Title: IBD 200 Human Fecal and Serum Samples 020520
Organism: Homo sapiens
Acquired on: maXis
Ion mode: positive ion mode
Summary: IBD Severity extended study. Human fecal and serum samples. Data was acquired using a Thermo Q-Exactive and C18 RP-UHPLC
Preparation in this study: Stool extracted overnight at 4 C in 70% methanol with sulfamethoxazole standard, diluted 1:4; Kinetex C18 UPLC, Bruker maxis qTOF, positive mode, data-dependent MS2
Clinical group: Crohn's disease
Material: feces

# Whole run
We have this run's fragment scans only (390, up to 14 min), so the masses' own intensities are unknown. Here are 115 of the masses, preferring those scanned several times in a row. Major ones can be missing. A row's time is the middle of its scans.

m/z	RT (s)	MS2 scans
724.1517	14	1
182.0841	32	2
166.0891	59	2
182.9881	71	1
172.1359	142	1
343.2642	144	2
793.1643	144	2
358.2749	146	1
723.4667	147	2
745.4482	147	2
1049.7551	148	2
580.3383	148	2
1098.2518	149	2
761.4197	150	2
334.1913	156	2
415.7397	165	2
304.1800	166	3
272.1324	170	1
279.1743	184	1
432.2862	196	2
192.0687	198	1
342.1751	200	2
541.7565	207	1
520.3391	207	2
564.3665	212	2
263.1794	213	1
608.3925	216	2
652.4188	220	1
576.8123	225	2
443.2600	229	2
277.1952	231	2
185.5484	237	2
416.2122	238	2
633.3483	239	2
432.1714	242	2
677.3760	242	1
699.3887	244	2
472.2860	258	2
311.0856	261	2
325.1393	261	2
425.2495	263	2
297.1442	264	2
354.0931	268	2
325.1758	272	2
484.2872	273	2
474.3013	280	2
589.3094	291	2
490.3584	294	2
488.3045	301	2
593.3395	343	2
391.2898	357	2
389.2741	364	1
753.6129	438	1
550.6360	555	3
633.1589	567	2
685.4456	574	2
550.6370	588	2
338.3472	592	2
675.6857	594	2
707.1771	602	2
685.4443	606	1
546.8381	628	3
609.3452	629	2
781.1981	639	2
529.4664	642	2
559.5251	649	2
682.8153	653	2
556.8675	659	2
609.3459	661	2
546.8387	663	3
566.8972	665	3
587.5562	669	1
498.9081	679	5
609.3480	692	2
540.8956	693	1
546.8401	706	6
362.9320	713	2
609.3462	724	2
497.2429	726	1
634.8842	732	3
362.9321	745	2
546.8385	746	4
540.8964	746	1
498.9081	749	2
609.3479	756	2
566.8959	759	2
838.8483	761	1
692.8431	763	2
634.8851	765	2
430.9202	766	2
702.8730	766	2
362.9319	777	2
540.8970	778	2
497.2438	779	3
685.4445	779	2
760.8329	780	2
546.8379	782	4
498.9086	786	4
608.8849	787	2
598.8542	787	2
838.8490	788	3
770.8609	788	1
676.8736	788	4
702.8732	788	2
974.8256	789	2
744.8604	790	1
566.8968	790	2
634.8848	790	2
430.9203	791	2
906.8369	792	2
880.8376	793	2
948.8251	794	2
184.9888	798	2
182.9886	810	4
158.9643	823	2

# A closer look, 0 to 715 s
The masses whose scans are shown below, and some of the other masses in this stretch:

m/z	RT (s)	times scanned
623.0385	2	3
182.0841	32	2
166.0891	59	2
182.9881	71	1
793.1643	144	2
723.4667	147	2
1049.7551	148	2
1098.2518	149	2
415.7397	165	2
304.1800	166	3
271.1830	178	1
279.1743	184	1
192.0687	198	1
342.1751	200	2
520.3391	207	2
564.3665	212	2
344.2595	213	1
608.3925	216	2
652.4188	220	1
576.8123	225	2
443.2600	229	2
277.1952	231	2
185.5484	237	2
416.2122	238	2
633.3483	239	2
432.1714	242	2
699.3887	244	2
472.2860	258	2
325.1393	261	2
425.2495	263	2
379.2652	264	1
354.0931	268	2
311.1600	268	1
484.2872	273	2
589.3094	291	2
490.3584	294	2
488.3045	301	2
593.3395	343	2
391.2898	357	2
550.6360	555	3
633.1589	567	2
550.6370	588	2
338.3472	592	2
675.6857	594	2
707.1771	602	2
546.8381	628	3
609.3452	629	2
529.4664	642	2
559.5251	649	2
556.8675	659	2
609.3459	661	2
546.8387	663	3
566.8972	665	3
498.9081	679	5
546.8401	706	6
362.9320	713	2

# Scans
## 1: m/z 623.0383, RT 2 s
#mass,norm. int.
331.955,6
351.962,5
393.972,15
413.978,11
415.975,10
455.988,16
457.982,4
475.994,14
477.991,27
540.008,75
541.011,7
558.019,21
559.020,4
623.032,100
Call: Likely inorganic or metal-containing ion. This scan alone may not settle the call.

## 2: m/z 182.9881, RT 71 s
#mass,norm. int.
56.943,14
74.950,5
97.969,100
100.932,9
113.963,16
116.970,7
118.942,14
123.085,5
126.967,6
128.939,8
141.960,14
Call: Likely inorganic or metal-containing ion.

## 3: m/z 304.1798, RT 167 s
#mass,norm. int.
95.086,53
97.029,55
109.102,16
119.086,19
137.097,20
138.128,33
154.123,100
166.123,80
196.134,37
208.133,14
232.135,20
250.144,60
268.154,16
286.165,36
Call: Likely formula C14H25NO6 ([M+H]+, ion C14H26NO6+).
Assigned peaks:
95.086 = C7H11+
97.029 = C5H5O2+
109.102 = C8H13+ (C6H13NO6 lost)
119.086 = C9H11+
137.097 = C9H13O+ (C5H13NO5 lost)
138.128 = C9H16N+ (C5H10O6 lost)
154.123 = C9H16NO+ (C5H10O5 lost)
166.123 = C10H16NO+ (C4H10O5 lost)
196.134 = C11H18NO2+ (C3H8O4 lost)
208.133 = C12H18NO2+
232.135 = C14H18NO2+
250.144 = C14H20NO3+ (3 H2O lost)
268.154 = C14H22NO4+ (2 H2O lost)
286.165 = C14H24NO5+ (H2O lost)

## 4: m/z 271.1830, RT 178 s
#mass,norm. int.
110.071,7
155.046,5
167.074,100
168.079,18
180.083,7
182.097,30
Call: Likely Doxylamine, CN(C)CCOC(C)(c1ccccc1)c1ccccn1 (C17H22N2O, [M+H]+). Class: Benzene and substituted derivatives.
Structure candidates for C17H22N2O [M+H]+, most likely first:
Doxylamine, CN(C)CCOC(C)(c1ccccc1)c1ccccn1 (89%)
none of these (11%)
Assigned peaks:
182.097 = C13H12N+ from *C(C)(c1ccccc1)c1ccccn1

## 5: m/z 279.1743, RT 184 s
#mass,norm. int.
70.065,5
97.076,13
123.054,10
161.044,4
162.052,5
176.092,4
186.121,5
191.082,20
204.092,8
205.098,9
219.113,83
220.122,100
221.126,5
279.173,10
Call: Ion formula probably C15H23N2O3+.
Assigned peaks:
70.065 = C4H8N+
97.076 = C5H9N2+ (C10H14O3 lost)
123.054 = C6H7N2O+ (C9H16O2 lost)
191.082 = C10H11N2O2+ (C5H12O lost)
205.098 = C11H13N2O2+ (C4H10O lost)
219.113 = C12H15N2O2+ (C3H8O lost)
279.173 = precursor

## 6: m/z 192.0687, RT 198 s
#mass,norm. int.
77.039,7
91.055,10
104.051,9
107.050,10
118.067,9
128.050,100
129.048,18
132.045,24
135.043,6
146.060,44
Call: Probably not a sample metabolite as such: calcium adduct ion, CaC7H12N4+.

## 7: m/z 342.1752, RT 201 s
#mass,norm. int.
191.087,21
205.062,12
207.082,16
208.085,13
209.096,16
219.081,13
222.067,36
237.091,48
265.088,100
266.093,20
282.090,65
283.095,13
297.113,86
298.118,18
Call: Composition C20H24NO4+; not identified further. Class: Aporphines.
Assigned peaks:
191.087 = C15H11+ (C5H13NO4 lost)
207.082 = C15H11O+ (C5H13NO3 lost)
209.096 = C15H13O+ (C5H11NO3 lost)
237.091 = C16H13O2+ (C4H11NO2 lost)
265.088 = C17H13O3+
297.113 = C18H17O4+ (C2H7N lost)

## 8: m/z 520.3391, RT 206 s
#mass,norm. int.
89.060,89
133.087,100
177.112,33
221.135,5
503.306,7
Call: Likely undecaethylene glycol, OCCOCCOCCOCCOCCOCCOCCOCCOCCOCCOCCO (C22H46O12, [M+NH4]+). This scan alone may not settle the call.
Structure candidates for C22H46O12 [M+NH4]+, most likely first:
undecaethylene glycol, OCCOCCOCCOCCOCCOCCOCCOCCOCCOCCOCCO (74%)
none of these (26%)
Assigned peaks:
89.060 = C4H9O2+ from *CCOCCO
133.087 = C6H13O3+ from *CCOCCOCCO
177.112 = C8H17O4+ from *CCOCCOCCOCCO
503.306 = C22H47O12+ (NH3 lost)

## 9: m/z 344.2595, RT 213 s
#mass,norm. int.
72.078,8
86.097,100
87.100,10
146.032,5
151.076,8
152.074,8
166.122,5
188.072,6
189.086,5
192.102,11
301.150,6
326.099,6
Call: Ion formula probably C22H34NO2+.
Assigned peaks:
86.097 = C5H12N+
151.076 = C9H11O2+ (C13H23N lost)
166.122 = C10H16NO+ (C12H18O lost)
188.072 = C11H10NO2+ (C11H24 lost)
192.102 = C11H14NO2+ (C11H20 lost)

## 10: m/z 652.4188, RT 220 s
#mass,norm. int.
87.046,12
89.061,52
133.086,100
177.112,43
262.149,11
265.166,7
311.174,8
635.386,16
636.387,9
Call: Likely HO-PEG14-OH, OCCOCCOCCOCCOCCOCCOCCOCCOCCOCCOCCOCCOCCOCCO (C28H58O15, [M+NH4]+). Class: Organooxygen compounds.
Structure candidates for C28H58O15 [M+NH4]+, most likely first:
HO-PEG14-OH, OCCOCCOCCOCCOCCOCCOCCOCCOCCOCCOCCOCCOCCOCCO (84%)
none of these (16%)
Assigned peaks:
87.046 = C4H7O2+
89.061 = C4H9O2+ from *CCOCCO
133.086 = C6H13O3+ from *CCOCCOCCO
177.112 = C8H17O4+ from *CCOCCOCCOCCO
265.166 = C12H25O6+ from *CCOCCOCCOCCOCCOCCO
635.386 = C28H59O15+ (NH3 lost)
636.387 = C27H58NO15+ (CH4 lost)

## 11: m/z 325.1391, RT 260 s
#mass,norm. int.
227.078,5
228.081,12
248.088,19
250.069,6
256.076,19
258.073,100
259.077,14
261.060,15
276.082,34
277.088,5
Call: Tentatively CNCCCC1(c2ccc(F)cc2)OC(=O)c2cc(C#N)ccc21 (C19H17FN2O2, [M+H]+). Class: Benzene and substituted derivatives.
Structure candidates for C19H17FN2O2 [M+H]+, most likely first:
CNCCCC1(c2ccc(F)cc2)OC(=O)c2cc(C#N)ccc21 (56%)
none of these (44%)
Assigned peaks:
248.088 = C17H11FN+ (C2H7NO2 lost)
250.069 = C16H9FNO+ (C3H9NO lost)
256.076 = C15H11FNO2+ (C4H7N lost)
258.073 = C18H9FN+
276.082 = C18H11FNO+

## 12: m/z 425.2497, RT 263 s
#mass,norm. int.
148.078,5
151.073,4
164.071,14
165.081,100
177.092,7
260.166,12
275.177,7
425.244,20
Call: Ion formula probably C25H33N2O4+. Some main peaks are unassigned, so the spectrum may be mixed.

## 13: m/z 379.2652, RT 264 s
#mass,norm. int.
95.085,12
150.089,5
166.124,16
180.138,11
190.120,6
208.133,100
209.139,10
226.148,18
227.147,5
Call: Ion formula probably C21H35N2O4+.
Assigned peaks:
95.085 = C7H11+
166.124 = C10H16NO+
180.138 = C11H18NO+ (C10H17NO3 lost)
208.133 = C12H18NO2+ (C9H17NO2 lost)

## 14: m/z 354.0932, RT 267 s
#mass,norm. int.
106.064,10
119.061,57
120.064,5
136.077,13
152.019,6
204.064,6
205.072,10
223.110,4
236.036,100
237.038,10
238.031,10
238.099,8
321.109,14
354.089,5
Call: Likely Cc1c(OCC(F)(F)F)ccnc1CSc1nc2ccccc2[nH]1 (C16H14F3N3OS, [M+H]+).
Structure candidates for C16H14F3N3OS [M+H]+, most likely first:
Cc1c(OCC(F)(F)F)ccnc1CSc1nc2ccccc2[nH]1 (81%)
none of these (19%)
Assigned peaks:
136.077 = C8H10NO+
238.099 = C14H12N3O+ (C2H3F3S lost)
354.089 = precursor

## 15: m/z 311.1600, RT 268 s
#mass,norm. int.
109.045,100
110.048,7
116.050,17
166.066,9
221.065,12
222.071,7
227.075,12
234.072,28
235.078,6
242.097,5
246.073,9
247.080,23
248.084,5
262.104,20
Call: [M+H]+ of C19H19FN2O; a weak lead is N-desmethyl-citalopram, CNCCCC1(c2ccc(F)cc2)OCc2cc(C#N)ccc21 or something close to it.
Structure candidates for C19H19FN2O [M+H]+, most likely first:
N-desmethyl-citalopram, CNCCCC1(c2ccc(F)cc2)OCc2cc(C#N)ccc21 (26%)
none of these (74%)
Assigned peaks:
109.045 = C7H6F+
222.071 = C15H9FN+ (C4H11NO lost)
234.072 = C16H9FN+
242.097 = C15H13FNO+ (C4H7N lost)
262.104 = C18H13FN+

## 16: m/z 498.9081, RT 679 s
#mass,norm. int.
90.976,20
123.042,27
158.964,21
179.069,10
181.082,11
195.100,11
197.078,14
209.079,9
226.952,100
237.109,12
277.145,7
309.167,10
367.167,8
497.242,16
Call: Probably not a sample metabolite as such: salt cluster ion, C7H7O14Na8+.

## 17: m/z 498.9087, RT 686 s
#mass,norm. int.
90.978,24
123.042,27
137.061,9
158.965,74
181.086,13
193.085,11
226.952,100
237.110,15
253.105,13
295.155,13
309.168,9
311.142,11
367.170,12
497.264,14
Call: Probably not a sample metabolite as such: salt cluster ion, C7H7O14Na8+.

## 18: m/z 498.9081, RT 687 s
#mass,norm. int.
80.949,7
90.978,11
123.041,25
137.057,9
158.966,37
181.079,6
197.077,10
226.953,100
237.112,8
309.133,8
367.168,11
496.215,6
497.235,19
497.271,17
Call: Likely inorganic or metal-containing ion. This scan alone may not settle the call.

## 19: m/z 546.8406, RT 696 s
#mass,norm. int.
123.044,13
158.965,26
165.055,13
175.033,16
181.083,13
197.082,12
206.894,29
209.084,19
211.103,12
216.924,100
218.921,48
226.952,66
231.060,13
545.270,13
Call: Likely inorganic or metal-containing ion. This scan alone may not settle the call.

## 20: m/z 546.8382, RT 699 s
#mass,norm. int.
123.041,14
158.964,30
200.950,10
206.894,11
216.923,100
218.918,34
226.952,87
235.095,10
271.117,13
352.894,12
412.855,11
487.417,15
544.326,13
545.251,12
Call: Likely inorganic or metal-containing ion. This scan alone may not settle the call.

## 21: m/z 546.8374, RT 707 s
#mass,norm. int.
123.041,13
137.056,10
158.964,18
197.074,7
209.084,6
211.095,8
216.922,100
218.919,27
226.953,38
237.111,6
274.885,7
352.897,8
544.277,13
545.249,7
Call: Likely inorganic or metal-containing ion.

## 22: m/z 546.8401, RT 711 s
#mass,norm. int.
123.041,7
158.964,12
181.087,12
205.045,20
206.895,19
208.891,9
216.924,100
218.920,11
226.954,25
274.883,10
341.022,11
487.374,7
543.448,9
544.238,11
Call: Likely inorganic or metal-containing ion. This scan alone may not settle the call.

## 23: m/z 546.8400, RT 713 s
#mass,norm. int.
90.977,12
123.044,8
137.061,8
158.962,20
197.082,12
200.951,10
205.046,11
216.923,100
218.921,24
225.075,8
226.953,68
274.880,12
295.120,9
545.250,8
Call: Likely inorganic or metal-containing ion.

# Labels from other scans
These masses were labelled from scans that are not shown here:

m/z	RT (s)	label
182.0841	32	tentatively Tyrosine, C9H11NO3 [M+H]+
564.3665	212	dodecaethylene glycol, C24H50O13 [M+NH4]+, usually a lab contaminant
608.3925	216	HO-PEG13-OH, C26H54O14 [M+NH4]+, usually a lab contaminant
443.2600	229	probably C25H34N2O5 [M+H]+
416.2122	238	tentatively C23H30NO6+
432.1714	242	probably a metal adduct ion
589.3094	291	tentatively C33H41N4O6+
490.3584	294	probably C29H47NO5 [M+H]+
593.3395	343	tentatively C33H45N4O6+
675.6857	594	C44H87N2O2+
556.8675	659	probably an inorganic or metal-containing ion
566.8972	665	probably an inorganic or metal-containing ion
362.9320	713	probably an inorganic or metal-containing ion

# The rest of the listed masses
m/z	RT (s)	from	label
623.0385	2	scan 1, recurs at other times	probably an inorganic or metal-containing ion (perhaps background, or a peak's tail)
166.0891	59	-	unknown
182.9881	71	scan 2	probably an inorganic or metal-containing ion
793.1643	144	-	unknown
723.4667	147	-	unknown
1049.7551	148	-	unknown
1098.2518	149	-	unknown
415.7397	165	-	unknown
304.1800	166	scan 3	probably C14H25NO6 [M+H]+
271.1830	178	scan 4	likely Doxylamine, C17H22N2O [M+H]+
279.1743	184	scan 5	tentatively C15H23N2O3+
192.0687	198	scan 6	probably a calcium adduct ion
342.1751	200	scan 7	C20H24NO4+
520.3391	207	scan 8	likely undecaethylene glycol, C22H46O12 [M+NH4]+, usually a lab contaminant
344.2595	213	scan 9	tentatively C22H34NO2+
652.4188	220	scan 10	likely HO-PEG14-OH, C28H58O15 [M+NH4]+, usually a lab contaminant
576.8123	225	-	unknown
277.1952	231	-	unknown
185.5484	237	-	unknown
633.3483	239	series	likely an ethoxylated polymer, one of a series with steps of C2H4O
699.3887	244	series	likely an ethoxylated polymer, one of a series with steps of C2H4O
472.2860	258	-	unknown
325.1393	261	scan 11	tentatively CNCCCC1(c2ccc(F)cc2)OC(=O)c2cc(C#N)ccc21, C19H17FN2O2 [M+H]+
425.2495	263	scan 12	tentatively C25H33N2O4+ (the spectrum may be mixed)
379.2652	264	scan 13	tentatively C21H35N2O4+
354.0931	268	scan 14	likely Cc1c(OCC(F)(F)F)ccnc1CSc1nc2ccccc2[nH]1, C16H14F3N3OS [M+H]+
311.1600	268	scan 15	tentatively N-desmethyl-citalopram or an isomer, C19H19FN2O [M+H]+
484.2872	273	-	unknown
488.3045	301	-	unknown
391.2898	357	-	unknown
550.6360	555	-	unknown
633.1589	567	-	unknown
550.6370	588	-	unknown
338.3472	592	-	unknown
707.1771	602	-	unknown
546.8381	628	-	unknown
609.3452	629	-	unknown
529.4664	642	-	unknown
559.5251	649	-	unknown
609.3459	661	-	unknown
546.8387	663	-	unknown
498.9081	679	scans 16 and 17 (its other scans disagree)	probably a salt cluster ion
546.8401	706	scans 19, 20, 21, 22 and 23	probably an inorganic or metal-containing ion